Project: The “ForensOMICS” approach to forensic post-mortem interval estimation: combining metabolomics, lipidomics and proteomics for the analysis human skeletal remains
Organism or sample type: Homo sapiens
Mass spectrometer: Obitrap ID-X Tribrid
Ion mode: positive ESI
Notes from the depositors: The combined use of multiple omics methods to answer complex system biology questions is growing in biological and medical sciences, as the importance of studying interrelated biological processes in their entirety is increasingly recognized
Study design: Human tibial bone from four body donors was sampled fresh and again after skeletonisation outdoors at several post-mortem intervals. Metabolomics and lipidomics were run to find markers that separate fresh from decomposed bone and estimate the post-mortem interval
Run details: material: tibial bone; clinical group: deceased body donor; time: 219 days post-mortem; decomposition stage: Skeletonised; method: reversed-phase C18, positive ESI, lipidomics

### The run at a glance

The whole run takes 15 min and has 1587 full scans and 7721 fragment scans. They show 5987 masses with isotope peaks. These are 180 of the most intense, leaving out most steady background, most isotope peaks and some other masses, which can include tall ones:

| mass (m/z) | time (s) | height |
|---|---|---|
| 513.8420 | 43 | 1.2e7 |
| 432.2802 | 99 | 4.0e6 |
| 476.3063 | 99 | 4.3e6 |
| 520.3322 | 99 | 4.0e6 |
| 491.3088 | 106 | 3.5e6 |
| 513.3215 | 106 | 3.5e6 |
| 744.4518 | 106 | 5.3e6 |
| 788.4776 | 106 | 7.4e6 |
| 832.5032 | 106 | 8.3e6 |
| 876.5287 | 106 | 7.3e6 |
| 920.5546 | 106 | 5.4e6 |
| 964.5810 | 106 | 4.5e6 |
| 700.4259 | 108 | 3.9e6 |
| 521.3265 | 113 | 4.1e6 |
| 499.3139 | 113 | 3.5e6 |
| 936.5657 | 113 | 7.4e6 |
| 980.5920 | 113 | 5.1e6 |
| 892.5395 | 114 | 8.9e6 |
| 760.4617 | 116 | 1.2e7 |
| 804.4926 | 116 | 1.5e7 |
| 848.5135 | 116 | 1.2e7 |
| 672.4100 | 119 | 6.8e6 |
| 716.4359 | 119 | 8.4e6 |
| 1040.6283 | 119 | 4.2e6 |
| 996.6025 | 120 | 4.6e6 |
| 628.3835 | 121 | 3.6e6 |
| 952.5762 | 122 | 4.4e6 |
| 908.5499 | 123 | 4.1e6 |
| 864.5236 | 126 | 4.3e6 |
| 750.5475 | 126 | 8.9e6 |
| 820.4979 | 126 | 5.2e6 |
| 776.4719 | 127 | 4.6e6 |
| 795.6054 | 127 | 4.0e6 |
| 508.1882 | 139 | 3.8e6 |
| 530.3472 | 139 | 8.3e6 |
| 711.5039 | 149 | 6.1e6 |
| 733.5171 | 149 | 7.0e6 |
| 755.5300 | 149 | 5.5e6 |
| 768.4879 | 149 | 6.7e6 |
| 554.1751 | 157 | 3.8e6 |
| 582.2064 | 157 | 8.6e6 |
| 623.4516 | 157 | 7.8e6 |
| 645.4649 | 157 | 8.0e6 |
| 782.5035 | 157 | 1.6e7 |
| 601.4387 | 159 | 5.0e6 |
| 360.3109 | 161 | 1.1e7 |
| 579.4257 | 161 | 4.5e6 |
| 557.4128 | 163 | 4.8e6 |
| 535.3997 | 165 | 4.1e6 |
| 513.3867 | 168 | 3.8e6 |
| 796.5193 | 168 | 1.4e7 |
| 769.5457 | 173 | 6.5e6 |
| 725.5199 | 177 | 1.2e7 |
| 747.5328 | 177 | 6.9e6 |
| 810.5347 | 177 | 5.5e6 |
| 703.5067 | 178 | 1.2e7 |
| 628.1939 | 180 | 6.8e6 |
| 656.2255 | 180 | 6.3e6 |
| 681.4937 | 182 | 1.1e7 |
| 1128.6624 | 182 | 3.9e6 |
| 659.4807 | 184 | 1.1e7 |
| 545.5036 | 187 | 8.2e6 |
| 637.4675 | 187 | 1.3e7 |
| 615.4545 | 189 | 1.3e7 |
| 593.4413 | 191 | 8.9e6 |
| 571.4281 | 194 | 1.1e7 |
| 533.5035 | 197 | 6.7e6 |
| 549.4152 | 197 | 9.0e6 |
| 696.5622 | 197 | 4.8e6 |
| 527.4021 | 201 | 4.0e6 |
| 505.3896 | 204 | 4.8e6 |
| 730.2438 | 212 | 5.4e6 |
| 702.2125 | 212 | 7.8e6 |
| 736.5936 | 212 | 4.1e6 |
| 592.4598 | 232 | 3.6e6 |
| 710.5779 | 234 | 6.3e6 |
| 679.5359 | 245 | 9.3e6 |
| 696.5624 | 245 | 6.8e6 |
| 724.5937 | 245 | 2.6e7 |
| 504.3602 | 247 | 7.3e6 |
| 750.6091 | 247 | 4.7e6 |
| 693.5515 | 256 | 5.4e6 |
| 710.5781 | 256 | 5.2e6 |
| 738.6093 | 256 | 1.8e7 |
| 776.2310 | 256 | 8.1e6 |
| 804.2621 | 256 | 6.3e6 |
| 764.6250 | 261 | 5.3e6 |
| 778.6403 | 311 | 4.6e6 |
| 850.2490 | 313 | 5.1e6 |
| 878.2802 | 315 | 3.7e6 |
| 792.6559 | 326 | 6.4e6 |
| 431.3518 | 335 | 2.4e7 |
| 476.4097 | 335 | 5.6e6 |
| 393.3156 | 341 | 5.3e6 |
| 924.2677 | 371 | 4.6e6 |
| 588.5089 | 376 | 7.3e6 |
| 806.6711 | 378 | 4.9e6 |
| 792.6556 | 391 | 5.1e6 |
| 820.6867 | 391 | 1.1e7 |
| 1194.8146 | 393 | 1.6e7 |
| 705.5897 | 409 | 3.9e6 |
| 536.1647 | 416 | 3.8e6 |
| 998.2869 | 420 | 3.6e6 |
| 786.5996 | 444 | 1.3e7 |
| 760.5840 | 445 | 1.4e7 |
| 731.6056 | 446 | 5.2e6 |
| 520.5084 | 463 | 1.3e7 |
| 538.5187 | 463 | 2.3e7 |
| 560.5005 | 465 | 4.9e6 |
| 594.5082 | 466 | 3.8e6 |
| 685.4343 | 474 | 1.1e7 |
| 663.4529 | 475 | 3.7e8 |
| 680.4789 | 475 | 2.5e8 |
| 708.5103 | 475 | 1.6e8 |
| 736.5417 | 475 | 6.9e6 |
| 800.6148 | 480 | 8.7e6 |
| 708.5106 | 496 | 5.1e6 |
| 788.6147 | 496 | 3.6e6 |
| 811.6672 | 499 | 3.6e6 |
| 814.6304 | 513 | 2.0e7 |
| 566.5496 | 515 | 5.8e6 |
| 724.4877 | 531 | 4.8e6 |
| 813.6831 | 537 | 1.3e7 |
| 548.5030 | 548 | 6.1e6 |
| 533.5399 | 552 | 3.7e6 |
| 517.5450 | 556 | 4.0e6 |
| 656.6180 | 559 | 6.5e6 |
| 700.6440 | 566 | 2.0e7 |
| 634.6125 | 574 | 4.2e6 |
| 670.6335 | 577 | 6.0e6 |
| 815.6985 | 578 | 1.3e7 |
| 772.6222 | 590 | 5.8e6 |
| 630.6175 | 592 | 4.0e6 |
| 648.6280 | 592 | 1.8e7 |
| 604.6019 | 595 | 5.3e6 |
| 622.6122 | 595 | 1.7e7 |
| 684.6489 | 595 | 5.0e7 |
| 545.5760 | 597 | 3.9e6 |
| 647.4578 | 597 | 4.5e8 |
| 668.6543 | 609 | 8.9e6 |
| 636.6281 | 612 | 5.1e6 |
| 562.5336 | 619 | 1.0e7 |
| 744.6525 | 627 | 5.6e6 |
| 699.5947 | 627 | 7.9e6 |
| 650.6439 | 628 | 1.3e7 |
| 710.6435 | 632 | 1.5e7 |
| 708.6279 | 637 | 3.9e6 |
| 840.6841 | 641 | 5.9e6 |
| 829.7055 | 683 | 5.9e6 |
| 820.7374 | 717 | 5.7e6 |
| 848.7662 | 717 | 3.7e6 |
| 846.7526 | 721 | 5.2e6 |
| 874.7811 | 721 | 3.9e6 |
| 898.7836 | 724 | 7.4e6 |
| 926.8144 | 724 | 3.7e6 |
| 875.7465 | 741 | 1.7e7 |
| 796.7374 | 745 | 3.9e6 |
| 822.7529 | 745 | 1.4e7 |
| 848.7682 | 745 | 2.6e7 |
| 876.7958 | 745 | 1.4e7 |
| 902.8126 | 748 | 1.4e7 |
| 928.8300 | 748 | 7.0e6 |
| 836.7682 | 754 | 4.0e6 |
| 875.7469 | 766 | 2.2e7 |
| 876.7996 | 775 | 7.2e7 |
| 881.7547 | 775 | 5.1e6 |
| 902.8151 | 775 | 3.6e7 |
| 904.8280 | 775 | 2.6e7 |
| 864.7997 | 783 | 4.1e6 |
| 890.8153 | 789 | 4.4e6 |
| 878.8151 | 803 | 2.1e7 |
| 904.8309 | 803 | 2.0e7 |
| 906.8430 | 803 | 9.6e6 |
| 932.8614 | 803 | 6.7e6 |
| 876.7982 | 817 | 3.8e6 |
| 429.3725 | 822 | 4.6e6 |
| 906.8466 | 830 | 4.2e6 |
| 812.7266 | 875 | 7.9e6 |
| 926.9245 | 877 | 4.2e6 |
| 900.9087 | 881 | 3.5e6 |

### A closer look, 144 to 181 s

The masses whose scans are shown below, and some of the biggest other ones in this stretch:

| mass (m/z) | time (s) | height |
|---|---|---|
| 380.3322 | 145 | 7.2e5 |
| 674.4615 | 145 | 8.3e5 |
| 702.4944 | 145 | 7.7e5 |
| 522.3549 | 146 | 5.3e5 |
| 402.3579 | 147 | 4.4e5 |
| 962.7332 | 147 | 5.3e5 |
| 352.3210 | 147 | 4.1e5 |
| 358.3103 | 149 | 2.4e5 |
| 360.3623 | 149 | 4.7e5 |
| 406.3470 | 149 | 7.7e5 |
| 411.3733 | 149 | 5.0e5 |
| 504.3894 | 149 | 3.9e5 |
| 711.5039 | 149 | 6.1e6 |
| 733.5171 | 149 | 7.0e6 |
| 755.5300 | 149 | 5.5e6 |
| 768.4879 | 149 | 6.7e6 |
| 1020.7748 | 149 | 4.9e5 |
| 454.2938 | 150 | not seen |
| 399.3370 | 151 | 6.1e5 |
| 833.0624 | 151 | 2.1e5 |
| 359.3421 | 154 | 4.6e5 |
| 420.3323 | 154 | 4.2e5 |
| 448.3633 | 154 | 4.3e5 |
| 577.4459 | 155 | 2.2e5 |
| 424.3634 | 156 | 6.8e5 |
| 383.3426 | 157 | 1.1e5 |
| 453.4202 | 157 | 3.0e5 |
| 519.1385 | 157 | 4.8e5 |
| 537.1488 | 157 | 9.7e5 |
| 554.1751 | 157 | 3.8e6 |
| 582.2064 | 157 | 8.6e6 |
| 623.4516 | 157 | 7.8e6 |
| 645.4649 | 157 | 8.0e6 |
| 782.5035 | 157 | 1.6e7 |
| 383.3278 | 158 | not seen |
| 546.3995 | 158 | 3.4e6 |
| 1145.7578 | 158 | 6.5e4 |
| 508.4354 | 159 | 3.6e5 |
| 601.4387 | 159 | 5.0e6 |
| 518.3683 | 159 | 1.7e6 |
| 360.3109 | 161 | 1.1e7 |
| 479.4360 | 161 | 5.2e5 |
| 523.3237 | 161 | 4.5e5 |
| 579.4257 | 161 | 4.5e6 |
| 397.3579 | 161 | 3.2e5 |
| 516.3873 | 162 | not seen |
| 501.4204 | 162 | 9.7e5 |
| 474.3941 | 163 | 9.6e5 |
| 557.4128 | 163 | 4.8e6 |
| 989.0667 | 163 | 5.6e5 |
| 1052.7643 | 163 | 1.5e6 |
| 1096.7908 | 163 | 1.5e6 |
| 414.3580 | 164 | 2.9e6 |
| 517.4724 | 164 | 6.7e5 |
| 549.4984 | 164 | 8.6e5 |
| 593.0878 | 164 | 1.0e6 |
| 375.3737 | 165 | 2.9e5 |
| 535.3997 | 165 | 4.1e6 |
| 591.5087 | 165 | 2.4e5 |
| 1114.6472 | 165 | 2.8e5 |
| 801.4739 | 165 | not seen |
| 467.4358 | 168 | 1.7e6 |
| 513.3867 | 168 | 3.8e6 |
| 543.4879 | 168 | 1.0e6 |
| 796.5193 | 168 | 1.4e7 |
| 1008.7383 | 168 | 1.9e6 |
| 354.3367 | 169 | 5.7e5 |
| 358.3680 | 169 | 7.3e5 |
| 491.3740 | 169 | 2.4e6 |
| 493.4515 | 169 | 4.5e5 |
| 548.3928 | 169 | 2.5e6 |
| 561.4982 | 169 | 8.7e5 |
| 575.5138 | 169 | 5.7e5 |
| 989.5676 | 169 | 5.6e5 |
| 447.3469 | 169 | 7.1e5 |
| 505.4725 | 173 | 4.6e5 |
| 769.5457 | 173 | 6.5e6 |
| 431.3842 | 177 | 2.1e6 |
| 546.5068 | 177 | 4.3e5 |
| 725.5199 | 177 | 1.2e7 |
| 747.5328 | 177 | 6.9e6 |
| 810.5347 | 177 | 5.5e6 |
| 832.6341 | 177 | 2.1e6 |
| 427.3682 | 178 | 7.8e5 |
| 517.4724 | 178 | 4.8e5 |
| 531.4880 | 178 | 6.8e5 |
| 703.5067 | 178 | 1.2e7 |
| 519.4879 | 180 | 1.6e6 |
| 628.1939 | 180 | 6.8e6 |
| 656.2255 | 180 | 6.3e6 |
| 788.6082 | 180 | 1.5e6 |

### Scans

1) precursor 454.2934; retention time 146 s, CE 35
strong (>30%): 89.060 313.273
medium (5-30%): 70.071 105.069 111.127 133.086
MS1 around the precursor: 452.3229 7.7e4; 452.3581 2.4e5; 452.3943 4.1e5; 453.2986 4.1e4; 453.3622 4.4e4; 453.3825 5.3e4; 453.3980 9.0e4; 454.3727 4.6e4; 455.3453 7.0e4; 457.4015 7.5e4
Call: Lipid: LPE 16:0 (C21H44NO7P, [M+H]+).
Assigned peaks:
  313.273: C19H37O3+
  105.069: C8H9+
  89.060: C4H9O2+

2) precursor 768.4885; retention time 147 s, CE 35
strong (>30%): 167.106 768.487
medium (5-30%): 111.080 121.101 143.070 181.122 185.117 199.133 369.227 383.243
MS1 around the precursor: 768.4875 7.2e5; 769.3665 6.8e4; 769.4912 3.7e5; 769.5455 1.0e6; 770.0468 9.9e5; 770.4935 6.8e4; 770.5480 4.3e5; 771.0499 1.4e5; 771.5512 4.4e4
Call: C41H66O12, seen as [M+NH4]+. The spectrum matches Monactin, CCC1CC2CCC(O2)C(C)C(=O)OC(C)CC2CCC(O2)C(C)C(=O)OC(C)CC2CCC(O2)C(C)C(=O)OC(C)CC2CCC(O2)C(C)C(=O)O1 (MSI level 2). (Phenylpropanoids and polyketides > Macrolides and analogues).
Assigned peaks:
  768.487: C41H70NO12+ (precursor)
  383.243: C21H35O6+
  369.227: C20H33O6+
  199.133: C11H19O3+
  185.117: C10H17O3+
  181.122: C11H17O2+
  167.106: C10H15O2+
  143.070: C7H11O3+
  121.101: C9H13+
  111.080: C7H11O+

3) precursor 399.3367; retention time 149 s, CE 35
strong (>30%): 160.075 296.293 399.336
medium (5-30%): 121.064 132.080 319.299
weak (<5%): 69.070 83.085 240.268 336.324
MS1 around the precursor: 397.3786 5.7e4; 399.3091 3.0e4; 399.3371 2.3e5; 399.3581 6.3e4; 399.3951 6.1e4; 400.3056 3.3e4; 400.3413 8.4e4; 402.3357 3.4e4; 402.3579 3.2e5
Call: Level 4: C26H42N2O | [M+H]+.
Assigned peaks:
  399.336: C26H43N2O+ (precursor)
  319.299: C22H39O+ (C4H4N2 lost)
  296.293: C19H38NO+
  240.268: C16H34N+
  160.075: C10H10NO+
  132.080: C9H10N+
  121.064: C8H9O+
  83.085: C6H11+
  69.070: C5H9+

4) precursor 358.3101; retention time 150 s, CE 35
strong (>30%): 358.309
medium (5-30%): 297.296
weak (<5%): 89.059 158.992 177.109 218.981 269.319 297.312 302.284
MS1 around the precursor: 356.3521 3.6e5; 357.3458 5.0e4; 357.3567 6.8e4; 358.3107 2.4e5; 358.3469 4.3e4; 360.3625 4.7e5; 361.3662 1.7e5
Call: Tentative composition C24H40NO+. This ion alone may not settle the call.

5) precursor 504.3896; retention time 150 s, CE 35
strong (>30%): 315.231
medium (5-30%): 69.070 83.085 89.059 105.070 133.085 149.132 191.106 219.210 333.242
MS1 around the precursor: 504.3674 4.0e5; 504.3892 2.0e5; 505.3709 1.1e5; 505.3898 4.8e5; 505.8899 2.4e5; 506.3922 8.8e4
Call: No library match. Formula: undetermined. Low-mass fragments fit 149.132 C11H17+, 105.070 C8H9+, 89.059 C4H9O2+, 83.085 C6H11+, 69.070 C5H9+. The spectrum may be mixed.

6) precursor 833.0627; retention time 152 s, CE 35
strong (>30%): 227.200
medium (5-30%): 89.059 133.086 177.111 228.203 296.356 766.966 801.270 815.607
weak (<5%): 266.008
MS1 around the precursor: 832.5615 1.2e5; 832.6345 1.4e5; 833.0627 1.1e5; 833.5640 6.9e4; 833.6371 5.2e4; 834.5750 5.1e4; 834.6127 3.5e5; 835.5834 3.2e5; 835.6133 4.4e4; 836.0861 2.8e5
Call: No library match. Formula: undetermined. Low-mass fragments fit 89.059 C4H9O2+. The spectrum may be mixed.

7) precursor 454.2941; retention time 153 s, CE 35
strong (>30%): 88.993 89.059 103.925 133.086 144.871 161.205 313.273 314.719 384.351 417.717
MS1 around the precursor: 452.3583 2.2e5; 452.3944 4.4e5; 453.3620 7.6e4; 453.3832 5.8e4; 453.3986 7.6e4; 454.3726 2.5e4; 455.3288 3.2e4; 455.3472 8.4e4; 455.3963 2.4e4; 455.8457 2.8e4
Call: Fragments are those of a lysophosphatidylethanolamine. Mass fits LPE 16:0, C21H44NO7P, as [M+H]+. Branching and the place of the chain on the backbone are not determined.
Assigned peaks:
  313.273: C19H37O3+
  89.059: C4H9O2+

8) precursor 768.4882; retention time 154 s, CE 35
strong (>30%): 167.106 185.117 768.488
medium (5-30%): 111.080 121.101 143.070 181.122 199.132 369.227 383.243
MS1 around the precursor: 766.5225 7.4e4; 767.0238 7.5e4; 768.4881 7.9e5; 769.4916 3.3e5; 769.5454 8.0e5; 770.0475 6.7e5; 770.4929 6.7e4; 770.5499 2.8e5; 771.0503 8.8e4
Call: [M+NH4]+ of Monactin (C41H66O12); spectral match. CCC1CC2CCC(O2)C(C)C(=O)OC(C)CC2CCC(O2)C(C)C(=O)OC(C)CC2CCC(O2)C(C)C(=O)OC(C)CC2CCC(O2)C(C)C(=O)O1. (Phenylpropanoids and polyketides / Macrolides and analogues).
Assigned peaks:
  768.488: C41H70NO12+ (precursor)
  383.243: C21H35O6+
  369.227: C20H33O6+
  199.132: C11H19O3+
  185.117: C10H17O3+
  181.122: C11H17O2+
  167.106: C10H15O2+
  143.070: C7H11O3+
  121.101: C9H13+
  111.080: C7H11O+

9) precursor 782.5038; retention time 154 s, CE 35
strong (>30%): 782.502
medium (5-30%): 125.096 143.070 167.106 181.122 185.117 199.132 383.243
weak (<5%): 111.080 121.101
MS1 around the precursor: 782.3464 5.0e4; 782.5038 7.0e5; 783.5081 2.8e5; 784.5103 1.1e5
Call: Level 2: Dinactin | C42H68O12 | [M+NH4]+ | CCC1CC2CCC(O2)C(C)C(=O)OC(C)CC2CCC(O2)C(C)C(=O)OC(CC)CC2CCC(O2)C(C)C(=O)OC(C)CC2CCC(O2)C(C)C(=O)O1 Stereochemistry is not determined. (Macrolides and analogues).
Assigned peaks:
  782.502: C42H72NO12+ (precursor)
  383.243: C21H35O6+
  199.132: C11H19O3+
  185.117: C10H17O3+
  181.122: C11H17O2+
  167.106: C10H15O2+
  143.070: C7H11O3+
  125.096: C8H13O+
  121.101: C9H13+
  111.080: C7H11O+

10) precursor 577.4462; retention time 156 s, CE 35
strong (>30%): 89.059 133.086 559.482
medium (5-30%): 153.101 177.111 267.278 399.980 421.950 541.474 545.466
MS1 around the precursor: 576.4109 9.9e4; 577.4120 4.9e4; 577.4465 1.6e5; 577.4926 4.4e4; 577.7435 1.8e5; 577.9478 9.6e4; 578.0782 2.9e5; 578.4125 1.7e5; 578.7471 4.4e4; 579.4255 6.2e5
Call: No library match. Formula: undetermined. Low-mass fragments fit 89.059 C4H9O2+. The spectrum may be mixed.

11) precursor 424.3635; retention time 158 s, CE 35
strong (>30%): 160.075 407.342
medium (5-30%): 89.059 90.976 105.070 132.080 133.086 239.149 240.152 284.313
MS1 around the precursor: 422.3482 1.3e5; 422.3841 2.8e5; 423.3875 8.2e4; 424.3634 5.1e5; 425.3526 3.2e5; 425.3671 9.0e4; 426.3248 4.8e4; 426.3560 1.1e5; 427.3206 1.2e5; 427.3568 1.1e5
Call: Composition C22H50NO6+; not identified further. A better scan would help confirm this.

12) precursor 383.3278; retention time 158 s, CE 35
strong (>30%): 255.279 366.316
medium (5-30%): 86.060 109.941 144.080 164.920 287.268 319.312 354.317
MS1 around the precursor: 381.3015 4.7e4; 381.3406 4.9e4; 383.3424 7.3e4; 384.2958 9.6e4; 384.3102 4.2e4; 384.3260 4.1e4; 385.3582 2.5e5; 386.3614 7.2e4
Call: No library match. Formula: undetermined. Losses from the precursor: CH2O2 + H2O to 319.312. Low-mass fragments fit 144.080 C10H10N+, 86.060 C4H8NO+.

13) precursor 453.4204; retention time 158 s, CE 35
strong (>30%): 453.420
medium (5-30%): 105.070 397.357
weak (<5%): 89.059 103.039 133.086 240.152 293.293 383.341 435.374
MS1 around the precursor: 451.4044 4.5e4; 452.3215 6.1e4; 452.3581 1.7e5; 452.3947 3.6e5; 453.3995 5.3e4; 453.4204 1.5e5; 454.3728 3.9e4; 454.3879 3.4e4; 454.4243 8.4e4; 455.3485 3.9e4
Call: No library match. Formula: undetermined. Losses from the precursor: C4H8 to 397.357. Low-mass fragments fit 105.070 C8H9+, 103.039 C4H7O3+, 89.059 C4H9O2+.

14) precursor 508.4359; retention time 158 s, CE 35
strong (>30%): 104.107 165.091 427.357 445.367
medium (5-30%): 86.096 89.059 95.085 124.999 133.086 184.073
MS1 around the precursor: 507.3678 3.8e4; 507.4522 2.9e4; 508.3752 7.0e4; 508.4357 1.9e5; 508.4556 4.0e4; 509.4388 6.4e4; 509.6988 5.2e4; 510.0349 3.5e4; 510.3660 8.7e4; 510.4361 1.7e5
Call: Tentative composition C31H58NO4+. Estimated probability 0.51.
Assigned peaks:
  445.367: C29H49O3+
  427.357: C29H47O2+
  165.091: C10H13O2+
  95.085: C7H11+

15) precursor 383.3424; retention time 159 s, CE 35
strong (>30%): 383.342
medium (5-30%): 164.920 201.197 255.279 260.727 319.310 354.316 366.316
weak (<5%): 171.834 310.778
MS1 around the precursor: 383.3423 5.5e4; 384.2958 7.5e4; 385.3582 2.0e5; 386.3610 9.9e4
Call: Tentative composition C26H43N2+. A better scan would help confirm this.

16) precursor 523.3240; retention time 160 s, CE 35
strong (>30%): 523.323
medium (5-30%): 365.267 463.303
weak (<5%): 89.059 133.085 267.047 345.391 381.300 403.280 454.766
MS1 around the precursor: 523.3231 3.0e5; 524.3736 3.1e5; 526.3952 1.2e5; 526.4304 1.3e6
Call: Likely formula C27H48O8 ([M+Na]+, ion C27H48NaO8+). A better scan would help confirm this. Estimated probability 0.92.
Assigned peaks:
  523.323: C27H48NaO8+ (precursor)
  403.280: C23H40NaO4+
  381.300: C23H41O4+
  365.267: C22H37O4+
  267.047: C10H12NaO7+
Possible structures for C27H48O8 [M+Na]+ (probability):
  21% 2,3-diacetyloxypropyl 12-acetyloxyoctadecanoate, CCCCCCC(CCCCCCCCCCC(=O)OCC(COC(C)=O)OC(C)=O)OC(C)=O
  8% 2,3-diacetyloxypropyl 3-acetyloxyoctadecanoate, CCCCCCCCCCCCCCCC(CC(=O)OCC(COC(C)=O)OC(C)=O)OC(C)=O
  4% 2,3-diacetyloxypropyl 10-acetyloxyoctadecanoate, CCCCCCCCC(CCCCCCCCC(=O)OCC(COC(C)=O)OC(C)=O)OC(C)=O
  4% 2,3-diacetyloxypropyl 9-acetyloxyoctadecanoate, CCCCCCCCCC(CCCCCCCC(=O)OCC(COC(C)=O)OC(C)=O)OC(C)=O
  4% CCCCCCCC(CCCCCCCCCC(=O)OCC(COC(C)=O)OC(C)=O)OC(C)=O
  59% none of these

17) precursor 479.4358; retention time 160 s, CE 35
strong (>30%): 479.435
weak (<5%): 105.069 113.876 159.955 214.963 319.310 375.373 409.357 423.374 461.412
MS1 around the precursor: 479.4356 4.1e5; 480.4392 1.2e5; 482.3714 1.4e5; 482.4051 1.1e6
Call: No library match. Tentative formulas, best first: C33H55N2+ 0.86. Top candidate: [M+H]+ of C33H54N2. Assuming C33H55N2+: peaks explained: 423.374 C29H47N2+, 409.357 C28H45N2+, 375.373 C25H47N2+, 319.310 C21H39N2+, 105.069 C8H9+. Losses from the precursor: C4H8 to 423.374.

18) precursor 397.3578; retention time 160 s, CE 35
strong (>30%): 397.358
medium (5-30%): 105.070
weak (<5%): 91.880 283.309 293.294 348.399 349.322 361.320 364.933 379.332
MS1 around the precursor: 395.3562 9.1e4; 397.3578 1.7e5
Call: Tentative composition C27H45N2+. A better scan would help confirm this. Estimated probability 0.81.
Assigned peaks:
  397.358: C27H45N2+ (precursor)
  293.294: C19H37N2+
  283.309: C18H39N2+
  105.070: C8H9+

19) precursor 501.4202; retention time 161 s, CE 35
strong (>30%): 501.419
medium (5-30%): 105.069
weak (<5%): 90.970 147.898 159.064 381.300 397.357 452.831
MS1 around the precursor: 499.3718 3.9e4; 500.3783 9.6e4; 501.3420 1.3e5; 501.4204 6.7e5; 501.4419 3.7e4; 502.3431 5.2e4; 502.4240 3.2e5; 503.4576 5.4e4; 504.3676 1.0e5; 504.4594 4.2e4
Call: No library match. Formula: undetermined. Low-mass fragments fit 105.069 C8H9+.

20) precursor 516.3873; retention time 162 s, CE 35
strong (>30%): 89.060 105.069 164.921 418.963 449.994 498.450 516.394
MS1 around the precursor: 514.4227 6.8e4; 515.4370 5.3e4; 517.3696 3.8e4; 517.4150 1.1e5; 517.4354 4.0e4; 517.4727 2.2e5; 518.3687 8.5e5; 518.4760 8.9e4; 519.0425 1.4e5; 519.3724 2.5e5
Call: Tentative composition C28H54NO7+. A better scan would help confirm this.

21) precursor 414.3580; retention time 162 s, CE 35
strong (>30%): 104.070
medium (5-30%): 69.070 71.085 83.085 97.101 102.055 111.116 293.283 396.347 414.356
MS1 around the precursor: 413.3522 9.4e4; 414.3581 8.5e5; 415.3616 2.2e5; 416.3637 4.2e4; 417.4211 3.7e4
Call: Composition C24H48NO4+; not identified further. Estimated probability 1.00. Class: Carboxylic acids and derivatives.
Assigned peaks:
  414.356: C24H48NO4+ (precursor)
  396.347: C24H46NO3+ (H2O lost)
  293.283: C20H37O+
  111.116: C8H15+
  104.070: C4H10NO2+
  102.055: C4H8NO2+
  97.101: C7H13+
  83.085: C6H11+
  71.085: C5H11+
  69.070: C5H9+

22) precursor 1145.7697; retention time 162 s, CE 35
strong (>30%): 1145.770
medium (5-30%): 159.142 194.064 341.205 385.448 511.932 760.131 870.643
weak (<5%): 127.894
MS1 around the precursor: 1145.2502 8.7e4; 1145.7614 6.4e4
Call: Tentative composition C56H114NaO21+. This ion alone may not settle the call. The spectrum may be mixed.

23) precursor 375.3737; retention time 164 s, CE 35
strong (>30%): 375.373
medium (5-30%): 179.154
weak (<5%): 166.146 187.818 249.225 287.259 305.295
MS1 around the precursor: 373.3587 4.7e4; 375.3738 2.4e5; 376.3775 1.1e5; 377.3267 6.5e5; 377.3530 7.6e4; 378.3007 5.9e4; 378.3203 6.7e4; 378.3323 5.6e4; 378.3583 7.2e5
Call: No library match. Tentative formulas, best first: C25H47N2+ 0.50.

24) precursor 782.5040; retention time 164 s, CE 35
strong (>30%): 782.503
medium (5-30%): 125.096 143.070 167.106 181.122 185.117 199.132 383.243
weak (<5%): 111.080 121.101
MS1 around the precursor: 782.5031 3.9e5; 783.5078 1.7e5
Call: [M+NH4]+ of C42H68O12. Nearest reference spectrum Dinactin, CCC1CC2CCC(O2)C(C)C(=O)OC(C)CC2CCC(O2)C(C)C(=O)OC(CC)CC2CCC(O2)C(C)C(=O)OC(C)CC2CCC(O2)C(C)C(=O)O1; the fit is partial, so an isomer is as likely. Class: Macrolides and analogues.
Assigned peaks:
  782.503: C42H72NO12+ (precursor)
  383.243: C21H35O6+
  199.132: C11H19O3+
  185.117: C10H17O3+
  181.122: C11H17O2+
  167.106: C10H15O2+
  143.070: C7H11O3+
  125.096: C8H13O+
  121.101: C9H13+
  111.080: C7H11O+

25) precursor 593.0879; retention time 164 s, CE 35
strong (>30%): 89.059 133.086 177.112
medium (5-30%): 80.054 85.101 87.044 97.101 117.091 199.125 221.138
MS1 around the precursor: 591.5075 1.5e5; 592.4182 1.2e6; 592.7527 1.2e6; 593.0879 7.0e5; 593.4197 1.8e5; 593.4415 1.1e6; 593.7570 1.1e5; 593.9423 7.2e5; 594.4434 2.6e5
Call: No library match. Formula: undetermined. Low-mass fragments fit 117.091 C6H13O2+, 97.101 C7H13+, 89.059 C4H9O2+, 87.044 C4H7O2+, 85.101 C6H13+. The spectrum may be mixed.

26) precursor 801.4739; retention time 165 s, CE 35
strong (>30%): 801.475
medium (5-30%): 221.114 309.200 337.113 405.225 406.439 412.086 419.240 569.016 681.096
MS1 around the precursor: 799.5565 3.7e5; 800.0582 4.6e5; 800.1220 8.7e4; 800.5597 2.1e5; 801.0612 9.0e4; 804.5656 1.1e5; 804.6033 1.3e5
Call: Likely formula C43H70O12 ([M+Na]+, ion C43H70NaO12+).

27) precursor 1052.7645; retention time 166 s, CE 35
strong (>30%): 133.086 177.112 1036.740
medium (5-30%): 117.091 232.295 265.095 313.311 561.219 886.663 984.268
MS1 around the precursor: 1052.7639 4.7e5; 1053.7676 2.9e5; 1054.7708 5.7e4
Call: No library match. Formula: undetermined. Low-mass fragments fit 117.091 C6H13O2+.

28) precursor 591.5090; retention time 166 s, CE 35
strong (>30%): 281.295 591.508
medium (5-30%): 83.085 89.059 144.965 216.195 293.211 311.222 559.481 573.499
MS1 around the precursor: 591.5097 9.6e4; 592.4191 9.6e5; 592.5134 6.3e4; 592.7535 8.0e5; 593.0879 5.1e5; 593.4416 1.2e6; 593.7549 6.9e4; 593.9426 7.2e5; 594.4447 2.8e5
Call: Level 4: C36H66N2O4 | [M+H]+.
Assigned peaks:
  591.508: C36H67N2O4+ (precursor)
  573.499: C36H65N2O3+ (H2O lost)
  559.481: C35H63N2O3+ (CH4O lost)
  311.222: C18H31O4+
  293.211: C18H29O3+
  281.295: C18H37N2+
  216.195: C12H26NO2+
  83.085: C6H11+

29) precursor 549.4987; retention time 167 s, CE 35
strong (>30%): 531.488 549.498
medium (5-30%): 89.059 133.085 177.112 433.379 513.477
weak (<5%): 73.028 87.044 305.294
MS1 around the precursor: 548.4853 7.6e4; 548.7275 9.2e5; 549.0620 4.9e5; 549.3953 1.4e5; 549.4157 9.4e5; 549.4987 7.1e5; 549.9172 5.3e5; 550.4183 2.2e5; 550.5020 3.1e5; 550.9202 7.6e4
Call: Tentative composition C34H65N2O3+. Estimated probability 0.53. The spectrum may be mixed.
Assigned peaks:
  549.498: C34H65N2O3+ (precursor)
  531.488: C34H63N2O2+ (H2O lost)
  513.477: C34H61N2O+ (2 H2O lost)
  433.379: C27H49N2O2+
  305.294: C20H37N2+
  87.044: C4H7O2+
  73.028: C3H5O2+
Possible structures for C34H64N2O3 [M+H]+ (probability):
  40% CCCCCCCCCCCCC(O)C1CCC(C(O)CCCCCCCCCCCCc2ccnn2C)O1
  60% none of these

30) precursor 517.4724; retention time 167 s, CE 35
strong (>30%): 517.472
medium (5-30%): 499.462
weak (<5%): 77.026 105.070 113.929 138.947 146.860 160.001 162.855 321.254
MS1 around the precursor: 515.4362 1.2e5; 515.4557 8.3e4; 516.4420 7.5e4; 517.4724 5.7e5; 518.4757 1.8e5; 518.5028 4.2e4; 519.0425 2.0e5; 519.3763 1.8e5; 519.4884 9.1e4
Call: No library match. Tentative formulas, best first: C33H61N2O2+ 0.88; C31H66O3P+ 0.11. Top candidate: [M+H]+ of C33H60N2O2. Assuming C33H61N2O2+: assigned product ions: 499.462 C33H59N2O+, 105.070 C8H9+. Losses from the precursor: H2O to 499.462.

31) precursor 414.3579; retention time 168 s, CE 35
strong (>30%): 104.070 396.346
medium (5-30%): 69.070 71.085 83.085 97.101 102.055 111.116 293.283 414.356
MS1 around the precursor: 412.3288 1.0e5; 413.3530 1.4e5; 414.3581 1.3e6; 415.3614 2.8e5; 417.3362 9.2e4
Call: Composition C24H48NO4+; not identified further. Estimated probability 1.00. Class: Carboxylic acids and derivatives.
Assigned peaks:
  414.356: C24H48NO4+ (precursor)
  396.346: C24H46NO3+ (H2O lost)
  293.283: C20H37O+
  111.116: C8H15+
  104.070: C4H10NO2+
  102.055: C4H8NO2+
  97.101: C7H13+
  83.085: C6H11+
  71.085: C5H11+
  69.070: C5H9+

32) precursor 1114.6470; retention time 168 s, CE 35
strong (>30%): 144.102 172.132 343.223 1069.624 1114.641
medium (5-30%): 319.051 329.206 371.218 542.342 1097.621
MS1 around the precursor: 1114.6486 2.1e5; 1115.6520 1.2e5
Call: Tentative composition C53H92N7O18+. Estimated probability 0.81.
Assigned peaks:
  1114.641: C53H92N7O18+ (precursor)
  1097.621: C53H89N6O18+ (NH3 lost)
  1069.624: C52H89N6O17+ (CH3NO lost)
  172.132: C9H18NO2+
  144.102: C7H14NO2+
Possible structures for C53H88N6O18 [M+NH4]+ (probability):
  12% Streptodepsipeptide P11A, CCC1OC(=O)C(C(C)C)NC(=O)C(C)OC(=O)C(C(C)C)NC(=O)C(C(C)C)OC(=O)C(C(C)C)NC(=O)C(C)OC(=O)C(C(C)C)NC(=O)C(C(C)C)OC(=O)C(C(C)C)NC(=O)C(C)OC(=O)C(C(C)C)NC1=O
  88% none of these

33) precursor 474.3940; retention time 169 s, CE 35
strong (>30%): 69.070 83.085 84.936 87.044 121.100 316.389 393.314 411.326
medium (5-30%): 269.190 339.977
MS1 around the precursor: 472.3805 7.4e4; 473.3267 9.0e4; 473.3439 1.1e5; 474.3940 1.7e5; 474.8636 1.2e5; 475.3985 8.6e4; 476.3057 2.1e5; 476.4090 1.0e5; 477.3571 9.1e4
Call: Composition C30H52NO3+; not identified further. Estimated probability 0.91.
Assigned peaks:
  411.326: C28H43O2+
  393.314: C28H41O+
  121.100: C9H13+
  87.044: C4H7O2+
  83.085: C6H11+
  69.070: C5H9+
Possible structures for C30H48O3 [M+NH4]+ (probability):
  17% Beta-Boswellic acid, CC1CCC2(C)CCC3(C)C(=CCC4C5(C)CCC(O)C(C)(C(=O)O)C5CCC43C)C2C1C
  83% none of these

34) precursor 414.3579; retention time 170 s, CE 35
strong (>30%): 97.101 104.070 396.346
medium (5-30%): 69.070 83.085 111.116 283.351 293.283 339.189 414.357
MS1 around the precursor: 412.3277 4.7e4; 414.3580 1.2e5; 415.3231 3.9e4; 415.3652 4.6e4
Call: Composition C24H48NO4+; not identified further. Estimated probability 1.00. Class: Carboxylic acids and derivatives.
Assigned peaks:
  414.357: C24H48NO4+ (precursor)
  396.346: C24H46NO3+ (H2O lost)
  293.283: C20H37O+
  111.116: C8H15+
  104.070: C4H10NO2+
  97.101: C7H13+
  83.085: C6H11+
  69.070: C5H9+

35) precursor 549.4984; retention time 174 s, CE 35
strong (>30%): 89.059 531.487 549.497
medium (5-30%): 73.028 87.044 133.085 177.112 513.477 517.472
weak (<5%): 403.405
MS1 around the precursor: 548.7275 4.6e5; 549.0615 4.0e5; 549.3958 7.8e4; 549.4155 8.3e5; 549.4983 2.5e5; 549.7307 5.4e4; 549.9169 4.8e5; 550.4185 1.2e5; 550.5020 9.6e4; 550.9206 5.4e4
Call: Tentative composition C34H65N2O3+. Estimated probability 0.53. The spectrum may be mixed.
Assigned peaks:
  549.497: C34H65N2O3+ (precursor)
  531.487: C34H63N2O2+ (H2O lost)
  517.472: C33H61N2O2+ (CH4O lost)
  513.477: C34H61N2O+ (2 H2O lost)
  403.405: C27H51N2+
  87.044: C4H7O2+
  73.028: C3H5O2+
Possible structures for C34H64N2O3 [M+H]+ (probability):
  40% CCCCCCCCCCCCC(O)C1CCC(C(O)CCCCCCCCCCCCc2ccnn2C)O1
  60% none of these

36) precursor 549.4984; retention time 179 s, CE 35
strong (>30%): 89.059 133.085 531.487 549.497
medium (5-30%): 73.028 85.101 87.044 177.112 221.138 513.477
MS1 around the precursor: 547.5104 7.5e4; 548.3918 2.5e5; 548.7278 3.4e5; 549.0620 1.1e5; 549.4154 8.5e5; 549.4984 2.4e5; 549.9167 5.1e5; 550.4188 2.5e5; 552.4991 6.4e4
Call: Tentative composition C34H65N2O3+. Estimated probability 0.53. The spectrum may be mixed.
Assigned peaks:
  549.497: C34H65N2O3+ (precursor)
  531.487: C34H63N2O2+ (H2O lost)
  513.477: C34H61N2O+ (2 H2O lost)
  87.044: C4H7O2+
  85.101: C6H13+
  73.028: C3H5O2+
Possible structures for C34H64N2O3 [M+H]+ (probability):
  40% CCCCCCCCCCCCC(O)C1CCC(C(O)CCCCCCCCCCCCc2ccnn2C)O1
  60% none of these

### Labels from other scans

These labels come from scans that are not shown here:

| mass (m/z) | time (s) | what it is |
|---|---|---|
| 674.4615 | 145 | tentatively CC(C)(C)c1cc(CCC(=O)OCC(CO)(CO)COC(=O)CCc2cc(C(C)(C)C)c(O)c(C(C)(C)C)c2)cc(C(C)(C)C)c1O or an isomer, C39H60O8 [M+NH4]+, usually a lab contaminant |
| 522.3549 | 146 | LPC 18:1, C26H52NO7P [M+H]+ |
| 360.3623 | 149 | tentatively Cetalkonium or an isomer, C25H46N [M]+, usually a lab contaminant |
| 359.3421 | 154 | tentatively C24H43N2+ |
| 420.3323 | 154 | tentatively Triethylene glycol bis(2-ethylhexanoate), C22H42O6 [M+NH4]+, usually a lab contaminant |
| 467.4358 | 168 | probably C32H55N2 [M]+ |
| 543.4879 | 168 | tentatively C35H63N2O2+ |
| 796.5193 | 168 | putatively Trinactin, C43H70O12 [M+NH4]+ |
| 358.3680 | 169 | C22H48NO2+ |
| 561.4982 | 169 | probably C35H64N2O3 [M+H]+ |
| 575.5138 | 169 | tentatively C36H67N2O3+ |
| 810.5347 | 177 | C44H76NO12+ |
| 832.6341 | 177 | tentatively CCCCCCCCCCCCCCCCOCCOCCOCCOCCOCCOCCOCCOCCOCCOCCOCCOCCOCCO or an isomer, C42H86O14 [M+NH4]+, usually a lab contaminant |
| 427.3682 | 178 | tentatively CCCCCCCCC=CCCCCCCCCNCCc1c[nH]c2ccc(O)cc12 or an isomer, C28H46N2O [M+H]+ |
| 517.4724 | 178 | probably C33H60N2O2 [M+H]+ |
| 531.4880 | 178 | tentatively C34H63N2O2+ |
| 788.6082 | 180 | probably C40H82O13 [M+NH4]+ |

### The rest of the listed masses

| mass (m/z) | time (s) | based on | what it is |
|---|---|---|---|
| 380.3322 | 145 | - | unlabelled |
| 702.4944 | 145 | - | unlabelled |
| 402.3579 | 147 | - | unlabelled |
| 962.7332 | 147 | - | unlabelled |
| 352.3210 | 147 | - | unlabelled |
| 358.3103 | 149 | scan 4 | tentatively C24H40NO+ |
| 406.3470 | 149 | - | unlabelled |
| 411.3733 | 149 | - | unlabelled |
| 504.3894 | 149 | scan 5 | unlabelled |
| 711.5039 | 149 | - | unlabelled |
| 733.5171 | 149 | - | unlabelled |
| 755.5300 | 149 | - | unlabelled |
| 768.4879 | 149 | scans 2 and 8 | putatively Monactin, C41H66O12 [M+NH4]+ |
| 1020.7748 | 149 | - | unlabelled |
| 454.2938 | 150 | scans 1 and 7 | LPE 16:0, C21H44NO7P [M+H]+ (not in the survey scan, so doubtful) |
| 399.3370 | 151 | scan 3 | probably C26H42N2O [M+H]+ |
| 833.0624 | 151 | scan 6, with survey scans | probably an isotope peak of 832.5605 |
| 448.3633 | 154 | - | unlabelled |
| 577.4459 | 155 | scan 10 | unlabelled |
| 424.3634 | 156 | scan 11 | probably C22H50NO6+ |
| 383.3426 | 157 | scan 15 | tentatively C26H43N2+ |
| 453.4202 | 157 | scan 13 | unlabelled |
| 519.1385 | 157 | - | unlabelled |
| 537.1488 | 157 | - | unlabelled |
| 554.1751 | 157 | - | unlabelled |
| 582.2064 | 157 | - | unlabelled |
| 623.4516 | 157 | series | probably a PEG-type polymer or detergent, in a series 44.026 Da apart in neutral mass |
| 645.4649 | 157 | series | probably a PEG-type polymer or detergent, in a series 44.026 Da apart in neutral mass |
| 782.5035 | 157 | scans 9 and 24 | putatively Dinactin, C42H68O12 [M+NH4]+ |
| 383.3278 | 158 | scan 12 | unlabelled |
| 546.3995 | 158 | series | probably a PEG-type polymer or detergent, in a series 44.026 Da apart in neutral mass |
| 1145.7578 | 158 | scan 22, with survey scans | probably an isotope peak of 1144.7509, and not the ion that its scan alone suggests |
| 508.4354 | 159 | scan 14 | tentatively C31H58NO4+ |
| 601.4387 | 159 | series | probably a PEG-type polymer or detergent, in a series 44.026 Da apart in neutral mass |
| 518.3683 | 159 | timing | probably [M+NH4]+ of the molecule that gives 523.3237 (C27H48O8) |
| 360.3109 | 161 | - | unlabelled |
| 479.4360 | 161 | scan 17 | unlabelled |
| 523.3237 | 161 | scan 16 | probably C27H48O8 [M+Na]+ |
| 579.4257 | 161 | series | probably a PEG-type polymer or detergent, in a series 44.026 Da apart in neutral mass |
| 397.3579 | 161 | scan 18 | tentatively C27H45N2+ |
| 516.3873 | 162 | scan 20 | tentatively C28H54NO7+ (not in the survey scan, so doubtful) |
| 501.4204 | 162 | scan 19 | unlabelled |
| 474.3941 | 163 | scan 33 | C30H52NO3+ |
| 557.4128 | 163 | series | probably a PEG-type polymer or detergent, in a series 44.026 Da apart in neutral mass |
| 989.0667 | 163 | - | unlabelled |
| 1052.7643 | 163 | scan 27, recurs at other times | unlabelled (perhaps background, or a peak's tail) |
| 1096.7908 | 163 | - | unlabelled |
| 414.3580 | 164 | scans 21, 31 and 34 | C24H48NO4+ |
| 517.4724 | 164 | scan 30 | unlabelled |
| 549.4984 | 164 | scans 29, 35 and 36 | tentatively C34H65N2O3+ (the spectrum may be mixed) |
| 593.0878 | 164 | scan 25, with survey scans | probably an isotope peak of 592.4188 |
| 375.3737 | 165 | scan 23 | unlabelled |
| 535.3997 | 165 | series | probably a PEG-type polymer or detergent, in a series 44.026 Da apart in neutral mass |
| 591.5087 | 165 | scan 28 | probably C36H66N2O4 [M+H]+ |
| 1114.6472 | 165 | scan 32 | tentatively C53H92N7O18+ |
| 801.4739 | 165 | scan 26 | probably C43H70O12 [M+Na]+ (not in the survey scan, so doubtful) |
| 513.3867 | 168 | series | probably a PEG-type polymer or detergent, in a series 44.026 Da apart in neutral mass |
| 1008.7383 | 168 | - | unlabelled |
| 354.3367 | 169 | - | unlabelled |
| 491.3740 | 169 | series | probably a PEG-type polymer or detergent, in a series 44.026 Da apart in neutral mass |
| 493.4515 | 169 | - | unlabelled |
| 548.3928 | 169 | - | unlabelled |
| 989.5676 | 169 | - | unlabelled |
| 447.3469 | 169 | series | probably a PEG-type polymer or detergent, in a series 44.026 Da apart in neutral mass |
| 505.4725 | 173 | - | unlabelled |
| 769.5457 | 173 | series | probably a PEG-type polymer or detergent, in a series 44.026 Da apart in neutral mass |
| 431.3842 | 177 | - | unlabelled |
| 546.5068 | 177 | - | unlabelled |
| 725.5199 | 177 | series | probably a PEG-type polymer or detergent, in a series 44.026 Da apart in neutral mass |
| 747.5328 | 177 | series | probably a PEG-type polymer or detergent, in a series 44.026 Da apart in neutral mass |
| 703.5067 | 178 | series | probably a PEG-type polymer or detergent, in a series 44.026 Da apart in neutral mass |
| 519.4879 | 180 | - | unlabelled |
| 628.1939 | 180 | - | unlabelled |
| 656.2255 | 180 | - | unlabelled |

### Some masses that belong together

- At 161 s, 2 masses probably come from one molecule, C27H48O8: 523.3237 [M+Na]+ and 518.3683 [M+NH4]+.